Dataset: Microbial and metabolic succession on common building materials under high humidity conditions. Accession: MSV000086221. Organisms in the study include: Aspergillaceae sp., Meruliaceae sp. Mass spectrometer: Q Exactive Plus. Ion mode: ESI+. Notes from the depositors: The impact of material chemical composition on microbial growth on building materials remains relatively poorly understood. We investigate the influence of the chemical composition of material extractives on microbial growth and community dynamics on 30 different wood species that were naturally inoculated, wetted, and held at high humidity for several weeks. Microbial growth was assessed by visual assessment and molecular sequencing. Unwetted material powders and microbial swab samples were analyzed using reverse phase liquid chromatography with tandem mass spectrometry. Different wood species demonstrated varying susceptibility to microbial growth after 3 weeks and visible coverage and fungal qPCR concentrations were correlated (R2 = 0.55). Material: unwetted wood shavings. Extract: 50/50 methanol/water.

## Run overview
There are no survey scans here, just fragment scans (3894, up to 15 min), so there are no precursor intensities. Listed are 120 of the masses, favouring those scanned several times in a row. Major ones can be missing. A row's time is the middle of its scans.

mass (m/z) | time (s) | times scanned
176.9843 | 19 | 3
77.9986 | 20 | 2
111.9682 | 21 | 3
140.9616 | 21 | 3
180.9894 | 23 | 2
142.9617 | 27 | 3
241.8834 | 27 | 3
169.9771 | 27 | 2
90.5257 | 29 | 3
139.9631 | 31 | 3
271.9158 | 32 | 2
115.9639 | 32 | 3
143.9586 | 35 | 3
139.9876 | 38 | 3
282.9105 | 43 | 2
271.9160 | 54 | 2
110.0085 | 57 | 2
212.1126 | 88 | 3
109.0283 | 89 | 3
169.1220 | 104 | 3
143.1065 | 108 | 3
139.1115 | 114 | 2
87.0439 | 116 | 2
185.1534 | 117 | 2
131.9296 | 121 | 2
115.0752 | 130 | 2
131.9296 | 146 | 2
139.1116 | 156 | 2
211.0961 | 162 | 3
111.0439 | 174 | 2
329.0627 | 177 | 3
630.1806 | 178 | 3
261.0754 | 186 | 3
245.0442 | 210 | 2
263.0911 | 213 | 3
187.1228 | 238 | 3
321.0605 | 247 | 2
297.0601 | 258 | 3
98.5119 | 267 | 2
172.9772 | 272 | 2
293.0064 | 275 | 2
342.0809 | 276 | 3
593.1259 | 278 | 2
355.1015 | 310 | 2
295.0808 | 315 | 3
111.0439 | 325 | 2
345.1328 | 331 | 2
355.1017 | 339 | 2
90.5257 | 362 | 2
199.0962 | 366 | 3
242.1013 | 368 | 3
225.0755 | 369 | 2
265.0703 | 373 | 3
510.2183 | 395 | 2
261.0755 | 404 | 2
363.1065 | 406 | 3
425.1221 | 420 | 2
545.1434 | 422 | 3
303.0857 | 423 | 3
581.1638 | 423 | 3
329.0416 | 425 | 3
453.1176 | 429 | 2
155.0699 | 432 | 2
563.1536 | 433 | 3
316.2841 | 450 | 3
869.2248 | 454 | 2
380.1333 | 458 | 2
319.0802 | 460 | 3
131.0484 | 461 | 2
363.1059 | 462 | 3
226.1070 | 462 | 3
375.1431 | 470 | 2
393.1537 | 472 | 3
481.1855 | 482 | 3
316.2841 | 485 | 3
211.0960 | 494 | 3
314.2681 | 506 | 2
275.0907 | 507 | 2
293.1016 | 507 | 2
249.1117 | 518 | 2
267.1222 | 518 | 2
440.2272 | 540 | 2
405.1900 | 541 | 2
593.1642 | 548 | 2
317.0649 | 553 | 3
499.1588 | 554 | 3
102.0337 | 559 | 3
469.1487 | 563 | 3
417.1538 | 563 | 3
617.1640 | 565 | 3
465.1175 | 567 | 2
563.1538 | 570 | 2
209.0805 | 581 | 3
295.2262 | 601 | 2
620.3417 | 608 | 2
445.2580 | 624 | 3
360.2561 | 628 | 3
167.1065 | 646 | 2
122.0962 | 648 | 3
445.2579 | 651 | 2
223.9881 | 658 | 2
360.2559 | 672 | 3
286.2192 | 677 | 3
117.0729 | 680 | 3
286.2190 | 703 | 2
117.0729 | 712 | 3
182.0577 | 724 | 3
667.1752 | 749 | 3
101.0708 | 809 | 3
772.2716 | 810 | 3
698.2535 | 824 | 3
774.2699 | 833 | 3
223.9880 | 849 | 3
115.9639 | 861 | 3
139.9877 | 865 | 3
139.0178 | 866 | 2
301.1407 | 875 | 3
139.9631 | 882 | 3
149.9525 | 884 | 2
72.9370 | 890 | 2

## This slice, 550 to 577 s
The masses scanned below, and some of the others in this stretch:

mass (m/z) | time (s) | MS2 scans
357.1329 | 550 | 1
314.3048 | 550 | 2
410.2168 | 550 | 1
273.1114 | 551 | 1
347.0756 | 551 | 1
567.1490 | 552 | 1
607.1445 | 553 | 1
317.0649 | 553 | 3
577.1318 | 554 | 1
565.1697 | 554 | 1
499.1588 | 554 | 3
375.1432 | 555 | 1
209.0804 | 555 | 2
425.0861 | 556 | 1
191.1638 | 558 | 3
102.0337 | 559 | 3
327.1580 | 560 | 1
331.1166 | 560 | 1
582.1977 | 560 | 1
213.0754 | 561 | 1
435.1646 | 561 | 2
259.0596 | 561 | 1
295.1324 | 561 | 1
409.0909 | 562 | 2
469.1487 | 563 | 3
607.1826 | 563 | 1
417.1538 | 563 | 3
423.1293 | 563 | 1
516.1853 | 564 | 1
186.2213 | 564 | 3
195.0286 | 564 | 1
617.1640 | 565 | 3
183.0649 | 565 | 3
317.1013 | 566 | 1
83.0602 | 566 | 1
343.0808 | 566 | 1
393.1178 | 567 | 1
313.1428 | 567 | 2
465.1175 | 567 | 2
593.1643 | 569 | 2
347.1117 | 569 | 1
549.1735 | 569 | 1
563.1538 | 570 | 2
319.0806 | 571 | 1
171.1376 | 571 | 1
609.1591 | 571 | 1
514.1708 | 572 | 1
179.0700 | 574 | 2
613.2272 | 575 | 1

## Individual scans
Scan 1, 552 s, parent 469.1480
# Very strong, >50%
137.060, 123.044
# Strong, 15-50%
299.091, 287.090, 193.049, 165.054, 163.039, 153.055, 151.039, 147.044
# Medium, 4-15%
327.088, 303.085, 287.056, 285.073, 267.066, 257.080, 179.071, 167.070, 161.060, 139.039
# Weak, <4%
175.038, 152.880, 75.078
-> Likely formula C25H24O9 ([M+H]+, ion C25H25O9+). Confidence 0.98. Likely class: Flavonoids.
Peak assignments: 123.044 C7H7O2+; 137.060 C8H9O2+; 139.039 C7H7O3+; 147.044 C9H7O2+; 151.039 C8H7O3+; 153.055 C8H9O3+; 161.060 C10H9O2+; 163.039 C9H7O3+; 165.054 C9H9O3+; 167.070 C9H11O3+; 179.071 C10H11O3+; 193.049 C10H9O4+; 257.080 C15H13O4+; 267.066 C16H11O4+; 287.056 C15H11O6+; 287.090 C16H15O5+; 299.091 C17H15O5+; 303.085 C16H15O6+

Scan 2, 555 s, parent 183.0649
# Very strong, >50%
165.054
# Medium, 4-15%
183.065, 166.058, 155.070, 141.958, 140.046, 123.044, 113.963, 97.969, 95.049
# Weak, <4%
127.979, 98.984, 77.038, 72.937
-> Likely formula C9H10O4 ([M+H]+, ion C9H11O4+). Confidence 0.99.
Peak assignments: 95.049 C6H7O+ loss of C3H4O3; 123.044 C7H7O2+ loss of C2H4O2; 155.070 C8H11O3+ loss of CO; 165.054 C9H9O3+ loss of H2O; 183.065 C9H11O4+ (precursor)

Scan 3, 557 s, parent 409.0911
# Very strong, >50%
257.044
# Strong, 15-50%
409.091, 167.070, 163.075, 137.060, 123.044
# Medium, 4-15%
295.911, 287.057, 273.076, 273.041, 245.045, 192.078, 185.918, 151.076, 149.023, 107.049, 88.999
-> Likely formula C22H16O8 ([M+H]+, ion C22H17O8+). Confidence 0.72.
Peak assignments: 107.049 C7H7O+; 123.044 C7H7O2+; 137.060 C8H9O2+; 149.023 C8H5O3+; 163.075 C10H11O2+; 257.044 C14H9O5+; 273.076 C15H13O5+; 409.091 C22H17O8+ (precursor)

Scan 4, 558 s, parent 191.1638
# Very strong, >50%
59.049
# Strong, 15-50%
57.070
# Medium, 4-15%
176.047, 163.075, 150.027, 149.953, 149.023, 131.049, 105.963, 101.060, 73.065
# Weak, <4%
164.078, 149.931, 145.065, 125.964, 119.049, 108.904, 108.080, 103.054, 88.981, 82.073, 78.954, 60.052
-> Likely formula C10H22O3 ([M+H]+, ion C10H23O3+). Confidence 0.93. Likely class: Organooxygen compounds.
Chance of each structure for C10H22O3 [M+H]+: 1-(1-butoxypropan-2-yloxy)propan-2-ol, CCCCOCC(C)OCC(C)O: 0.17; 3-(3-butoxypropoxy)propan-1-ol, CCCCOCCCOCCCO (in silico): 0.03; something else: 0.80
Peak assignments: 57.070 C4H9+; 59.049 C3H7O+; 73.065 C4H9O+; 101.060 C5H9O2+

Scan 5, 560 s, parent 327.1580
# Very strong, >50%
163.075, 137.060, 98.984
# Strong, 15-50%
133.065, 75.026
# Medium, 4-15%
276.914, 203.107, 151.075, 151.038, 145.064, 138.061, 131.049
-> Ion formula C20H23O4+; adduct and structure open. May be an in-source fragment. Confidence 1.00.
Peak assignments: 131.049 C9H7O+; 133.065 C9H9O+; 137.060 C8H9O2+; 145.064 C10H9O+; 151.038 C8H7O3+; 151.075 C9H11O2+; 163.075 C10H11O2+

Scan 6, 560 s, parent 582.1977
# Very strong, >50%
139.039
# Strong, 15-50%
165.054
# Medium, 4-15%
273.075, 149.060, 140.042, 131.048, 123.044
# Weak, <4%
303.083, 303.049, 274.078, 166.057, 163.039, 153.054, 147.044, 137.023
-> Small ions: 139.039 C7H7O3+, 123.044 C7H7O2+. Formula: undetermined. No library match.

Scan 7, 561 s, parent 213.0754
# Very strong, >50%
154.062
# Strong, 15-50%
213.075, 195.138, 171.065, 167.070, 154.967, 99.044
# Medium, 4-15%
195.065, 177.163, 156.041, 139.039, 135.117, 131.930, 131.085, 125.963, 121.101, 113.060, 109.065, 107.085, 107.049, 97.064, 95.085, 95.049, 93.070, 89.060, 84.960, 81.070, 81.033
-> Likely formula C10H12O5 ([M+H]+, ion C10H13O5+). Confidence 1.00.
Chance of each structure for C10H12O5 [M+H]+: Methyl syringate, COC(=O)c1cc(OC)c(O)c(OC)c1: 0.39; 3,4,5-Trimethoxybenzoic acid, COc1cc(C(=O)O)cc(OC)c1OC: 0.07; Danielone, COc1cc(C(=O)CO)cc(OC)c1O: 0.04; something else: 0.50
Peak assignments: 81.033 C5H5O+; 81.070 C6H9+; 89.060 C4H9O2+; 93.070 C7H9+; 95.049 C6H7O+; 95.085 C7H11+; 97.064 C6H9O+; 99.044 C5H7O2+; 107.049 C7H7O+; 107.085 C8H11+; 109.065 C7H9O+; 113.060 C6H9O2+; 139.039 C7H7O3+ loss of C3H6O2; 154.062 C8H10O3+•; 167.070 C9H11O3+ loss of CH2O2; 171.065 C8H11O4+ loss of C2H2O; 195.065 C10H11O4+ loss of H2O; 213.075 C10H13O5+ (precursor)

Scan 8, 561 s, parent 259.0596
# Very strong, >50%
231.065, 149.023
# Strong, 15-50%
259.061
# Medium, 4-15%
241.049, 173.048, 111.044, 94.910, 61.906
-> Ion formula C14H11O5+; adduct and structure open. Confidence 1.00.
Peak assignments: 111.044 C6H7O2+; 149.023 C8H5O3+; 231.065 C13H11O4+ loss of CO; 241.049 C14H9O4+ loss of H2O; 259.061 C14H11O5+ (precursor)

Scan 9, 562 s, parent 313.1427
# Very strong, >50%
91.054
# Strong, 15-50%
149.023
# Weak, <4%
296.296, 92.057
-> Benzyl butyl phthalate, CCCCOC(=O)c1ccccc1C(=O)OCc1ccccc1 or a close isomer (C19H20O4, [M+H]+). Confidence 0.98. Likely class: Benzene and substituted derivatives.
Chance of each structure for C19H20O4 [M+H]+: Benzyl butyl phthalate, CCCCOC(=O)c1ccccc1C(=O)OCc1ccccc1: 0.48; something else: 0.52
Peak assignments: 91.054 C7H7+; 149.023 C8H5O3+

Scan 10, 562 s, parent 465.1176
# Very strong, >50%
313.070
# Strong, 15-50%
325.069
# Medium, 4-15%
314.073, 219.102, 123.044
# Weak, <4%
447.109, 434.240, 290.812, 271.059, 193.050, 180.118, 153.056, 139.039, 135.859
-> Ion formula C25H21O9+; adduct and structure open. Confidence 0.99.
Peak assignments: 123.044 C7H7O2+; 219.102 C13H15O3+; 313.070 C17H13O6+; 325.069 C18H13O6+

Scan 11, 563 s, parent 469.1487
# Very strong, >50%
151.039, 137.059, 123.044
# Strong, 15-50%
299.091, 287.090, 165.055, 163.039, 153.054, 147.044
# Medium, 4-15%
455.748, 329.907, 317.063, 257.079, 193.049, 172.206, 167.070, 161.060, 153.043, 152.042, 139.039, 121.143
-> Likely formula C25H24O9 ([M+H]+, ion C25H25O9+). Confidence 0.96. Likely class: Flavonoids.
Peak assignments: 123.044 C7H7O2+; 137.059 C8H9O2+; 139.039 C7H7O3+; 147.044 C9H7O2+; 151.039 C8H7O3+; 153.054 C8H9O3+; 161.060 C10H9O2+; 163.039 C9H7O3+; 165.055 C9H9O3+; 167.070 C9H11O3+; 193.049 C10H9O4+; 287.090 C16H15O5+; 299.091 C17H15O5+

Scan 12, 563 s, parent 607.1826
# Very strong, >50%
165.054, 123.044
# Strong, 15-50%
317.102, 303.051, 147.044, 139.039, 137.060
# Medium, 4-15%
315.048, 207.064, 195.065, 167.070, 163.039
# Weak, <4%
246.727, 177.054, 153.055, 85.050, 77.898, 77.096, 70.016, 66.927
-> Ion formula C32H31O12+; adduct and structure open. Confidence 0.97. Likely class: Flavonoids.
Peak assignments: 123.044 C7H7O2+; 137.060 C8H9O2+; 139.039 C7H7O3+; 147.044 C9H7O2+; 163.039 C9H7O3+; 165.054 C9H9O3+; 167.070 C9H11O3+; 195.065 C10H11O4+; 207.064 C11H11O4+; 303.051 C15H11O7+; 317.102 C17H17O6+

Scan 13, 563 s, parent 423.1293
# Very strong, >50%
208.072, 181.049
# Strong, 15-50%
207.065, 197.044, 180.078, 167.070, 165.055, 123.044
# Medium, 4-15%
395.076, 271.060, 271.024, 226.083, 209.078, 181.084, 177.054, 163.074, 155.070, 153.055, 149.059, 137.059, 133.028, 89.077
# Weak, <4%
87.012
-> Likely formula C20H22O10 ([M+H]+, ion C20H23O10+). Confidence 0.94.
Chance of each structure for C20H22O10 [M+H]+: COc1cc(C(=O)C(CO)Oc2c(OC)cc(C(=O)O)cc2OC)cc(OC)c1O: 0.47; something else: 0.53
Peak assignments: 123.044 C7H7O2+; 133.028 C8H5O2+; 137.059 C8H9O2+; 149.059 C9H9O2+; 153.055 C8H9O3+; 155.070 C8H11O3+; 165.055 C9H9O3+; 167.070 C9H11O3+; 177.054 C10H9O3+; 180.078 C10H12O3+•; 181.049 C9H9O4+; 197.044 C9H9O5+; 207.065 C11H11O4+; 208.072 C11H12O4+•; 271.060 C15H11O5+

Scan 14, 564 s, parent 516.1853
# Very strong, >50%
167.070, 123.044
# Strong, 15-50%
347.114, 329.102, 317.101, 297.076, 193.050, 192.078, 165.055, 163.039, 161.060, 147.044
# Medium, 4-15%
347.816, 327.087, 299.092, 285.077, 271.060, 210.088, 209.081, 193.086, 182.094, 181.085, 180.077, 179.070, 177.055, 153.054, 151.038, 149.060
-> Likely formula C26H26O10 ([M+NH4]+, ion C26H30NO10+). Confidence 0.98.
Peak assignments: 123.044 C7H7O2+; 147.044 C9H7O2+; 149.060 C9H9O2+; 151.038 C8H7O3+; 153.054 C8H9O3+; 161.060 C10H9O2+; 163.039 C9H7O3+; 165.055 C9H9O3+; 167.070 C9H11O3+; 177.055 C10H9O3+; 179.070 C10H11O3+; 180.077 C10H12O3+•; 181.085 C10H13O3+; 192.078 C11H12O3+•; 193.050 C10H9O4+; 193.086 C11H13O3+; 209.081 C11H13O4+; 271.060 C15H11O5+; 285.077 C16H13O5+; 297.076 C17H13O5+; 299.092 C17H15O5+; 317.101 C17H17O6+; 327.087 C18H15O6+; 329.102 C18H17O6+; 347.114 C21H17NO4+•

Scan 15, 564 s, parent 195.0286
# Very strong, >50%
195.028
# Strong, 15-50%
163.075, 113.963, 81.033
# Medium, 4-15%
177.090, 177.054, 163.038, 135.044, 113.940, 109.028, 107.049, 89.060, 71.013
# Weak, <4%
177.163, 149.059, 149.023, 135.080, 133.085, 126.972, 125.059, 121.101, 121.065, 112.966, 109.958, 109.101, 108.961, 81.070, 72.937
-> Best ion formula, uncertain: C9H7O5+.

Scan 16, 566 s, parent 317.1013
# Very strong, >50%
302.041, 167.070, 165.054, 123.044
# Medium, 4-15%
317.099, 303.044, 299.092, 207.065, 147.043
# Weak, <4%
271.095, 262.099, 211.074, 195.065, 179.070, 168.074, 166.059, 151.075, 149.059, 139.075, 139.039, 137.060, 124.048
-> Ion formula C17H17O6+; adduct and structure open. Confidence 0.99.
Peak assignments: 123.044 C7H7O2+; 147.043 C9H7O2+; 165.054 C9H9O3+; 167.070 C9H11O3+; 207.065 C11H11O4+; 299.092 C17H15O5+ loss of H2O; 317.099 C17H17O6+ (precursor)

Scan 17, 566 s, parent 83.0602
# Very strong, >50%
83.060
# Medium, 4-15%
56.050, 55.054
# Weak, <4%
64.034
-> Likely formula C4H6N2 ([M+H]+, ion C4H7N2+).

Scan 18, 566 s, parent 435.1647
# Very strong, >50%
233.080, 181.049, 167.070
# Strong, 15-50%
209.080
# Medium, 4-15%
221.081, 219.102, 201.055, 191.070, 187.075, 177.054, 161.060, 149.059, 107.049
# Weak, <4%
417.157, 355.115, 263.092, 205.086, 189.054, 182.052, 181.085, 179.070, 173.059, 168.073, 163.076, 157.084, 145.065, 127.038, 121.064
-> Likely formula C22H26O9 ([M+H]+, ion C22H27O9+). Confidence 0.94. Likely class: Furanoid lignans.
Chance of each structure for C22H26O9 [M+H]+: Ciwujiatone, COc1cc(C(=O)C2COC(c3cc(OC)c(O)c(OC)c3)C2CO)cc(OC)c1O: 0.45; something else: 0.55
Peak assignments: 107.049 C7H7O+; 149.059 C9H9O2+; 161.060 C10H9O2+; 167.070 C9H11O3+; 177.054 C10H9O3+; 181.049 C9H9O4+; 187.075 C12H11O2+; 191.070 C11H11O3+; 201.055 C12H9O3+; 209.080 C11H13O4+; 219.102 C13H15O3+; 221.081 C12H13O4+; 233.080 C13H13O4+

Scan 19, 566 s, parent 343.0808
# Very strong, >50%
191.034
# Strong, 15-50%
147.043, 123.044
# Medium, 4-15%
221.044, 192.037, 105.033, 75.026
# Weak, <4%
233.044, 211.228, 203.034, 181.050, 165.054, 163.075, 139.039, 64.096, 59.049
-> Likely formula C18H14O7 ([M+H]+, ion C18H15O7+). Confidence 0.99. Likely class: Flavonoids.
Chance of each structure for C18H14O7 [M+H]+: O=c1ccc2c(O)cc3c(c2o1)CC(O)C(c1ccc(O)c(O)c1)O3: 0.10; Phyllocoumarin, O=c1ccc2c3c(c(O)cc2o1)CC(O)C(c1ccc(O)c(O)c1)O3: 0.05; O=c1ccoc2cc(O)c3c(c12)OC(c1ccc(O)c(O)c1)C(O)C3: 0.04; something else: 0.81
Peak assignments: 105.033 C7H5O+; 123.044 C7H7O2+; 147.043 C9H7O2+; 191.034 C10H7O4+; 221.044 C11H9O5+

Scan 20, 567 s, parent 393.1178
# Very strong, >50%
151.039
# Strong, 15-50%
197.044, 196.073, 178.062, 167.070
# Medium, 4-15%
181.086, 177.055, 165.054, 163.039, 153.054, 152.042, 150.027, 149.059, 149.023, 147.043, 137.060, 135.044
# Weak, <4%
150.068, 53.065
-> Likely formula C19H20O9 ([M+H]+, ion C19H21O9+). Confidence 0.76.
Chance of each structure for C19H20O9 [M+H]+: COc1cc(C(=O)C(CO)Oc2c(OC)cc(C(=O)O)cc2OC)ccc1O (in silico): 0.18; something else: 0.82
Peak assignments: 135.044 C8H7O2+; 137.060 C8H9O2+; 147.043 C9H7O2+; 149.023 C8H5O3+; 149.059 C9H9O2+; 151.039 C8H7O3+; 153.054 C8H9O3+; 163.039 C9H7O3+; 165.054 C9H9O3+; 167.070 C9H11O3+; 177.055 C10H9O3+; 178.062 C10H10O3+•; 181.086 C10H13O3+; 196.073 C10H12O4+•; 197.044 C9H9O5+

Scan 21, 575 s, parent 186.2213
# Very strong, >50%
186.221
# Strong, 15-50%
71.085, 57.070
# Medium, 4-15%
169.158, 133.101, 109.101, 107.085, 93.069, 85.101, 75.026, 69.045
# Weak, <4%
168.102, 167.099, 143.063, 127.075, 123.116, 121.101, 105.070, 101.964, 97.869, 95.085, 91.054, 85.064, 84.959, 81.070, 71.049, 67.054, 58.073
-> Ion formula C12H28N+; adduct and structure open. Confidence 1.00. Likely class: Organonitrogen compounds.
Peak assignments: 57.070 C4H9+; 71.085 C5H11+; 85.101 C6H13+; 186.221 C12H28N+ (precursor)

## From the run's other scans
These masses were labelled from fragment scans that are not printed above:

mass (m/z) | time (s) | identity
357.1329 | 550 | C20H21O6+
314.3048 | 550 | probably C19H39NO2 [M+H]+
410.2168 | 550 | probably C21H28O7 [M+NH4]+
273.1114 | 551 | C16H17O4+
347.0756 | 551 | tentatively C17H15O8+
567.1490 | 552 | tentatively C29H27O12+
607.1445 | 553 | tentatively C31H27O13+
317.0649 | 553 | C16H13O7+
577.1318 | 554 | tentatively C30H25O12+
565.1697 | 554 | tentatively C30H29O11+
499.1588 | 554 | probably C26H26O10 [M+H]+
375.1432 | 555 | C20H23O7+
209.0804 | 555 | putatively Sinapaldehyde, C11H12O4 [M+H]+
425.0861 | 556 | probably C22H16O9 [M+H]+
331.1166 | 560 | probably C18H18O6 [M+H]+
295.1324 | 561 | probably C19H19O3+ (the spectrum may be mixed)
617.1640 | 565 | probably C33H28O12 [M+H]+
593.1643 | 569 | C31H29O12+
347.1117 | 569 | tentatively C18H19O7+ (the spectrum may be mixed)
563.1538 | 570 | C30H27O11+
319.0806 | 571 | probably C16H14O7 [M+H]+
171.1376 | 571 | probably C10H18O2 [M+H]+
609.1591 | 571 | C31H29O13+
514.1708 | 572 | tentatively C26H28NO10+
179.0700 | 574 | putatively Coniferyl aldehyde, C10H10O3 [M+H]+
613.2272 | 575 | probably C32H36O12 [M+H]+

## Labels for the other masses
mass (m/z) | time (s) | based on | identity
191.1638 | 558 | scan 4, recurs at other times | probably C10H22O3 [M+H]+ (perhaps background, or a peak's tail)
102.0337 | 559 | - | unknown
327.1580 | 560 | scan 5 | C20H23O4+
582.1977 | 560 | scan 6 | unknown
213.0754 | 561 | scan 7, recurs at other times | probably C10H12O5 [M+H]+ (perhaps background, or a peak's tail)
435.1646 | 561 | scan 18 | probably C22H26O9 [M+H]+
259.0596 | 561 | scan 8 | C14H11O5+
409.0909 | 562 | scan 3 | probably C22H16O8 [M+H]+
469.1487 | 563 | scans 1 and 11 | probably C25H24O9 [M+H]+
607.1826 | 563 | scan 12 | C32H31O12+
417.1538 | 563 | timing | probably [M+H-H2O]+ of the molecule that gives 435.1646 (C22H26O9)
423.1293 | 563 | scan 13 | probably C20H22O10 [M+H]+
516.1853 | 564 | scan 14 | probably C26H26O10 [M+NH4]+
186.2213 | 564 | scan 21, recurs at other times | C12H28N+ (perhaps background, or a peak's tail)
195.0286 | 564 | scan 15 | tentatively C9H7O5+
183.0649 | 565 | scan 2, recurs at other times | probably C9H10O4 [M+H]+ (perhaps background, or a peak's tail)
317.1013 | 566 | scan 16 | C17H17O6+
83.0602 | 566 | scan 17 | probably C4H6N2 [M+H]+
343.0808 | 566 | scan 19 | probably C18H14O7 [M+H]+
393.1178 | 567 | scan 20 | probably C19H20O9 [M+H]+
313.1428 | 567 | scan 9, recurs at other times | Benzyl butyl phthalate or an isomer, C19H20O4 [M+H]+, usually a lab contaminant (perhaps background, or a peak's tail)
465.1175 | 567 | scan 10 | C25H21O9+
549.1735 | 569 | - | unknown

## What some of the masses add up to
- At 561 s, 2 masses probably come from one molecule, C22H26O9: 435.1646 [M+H]+ and 417.1538 [M+H-H2O]+.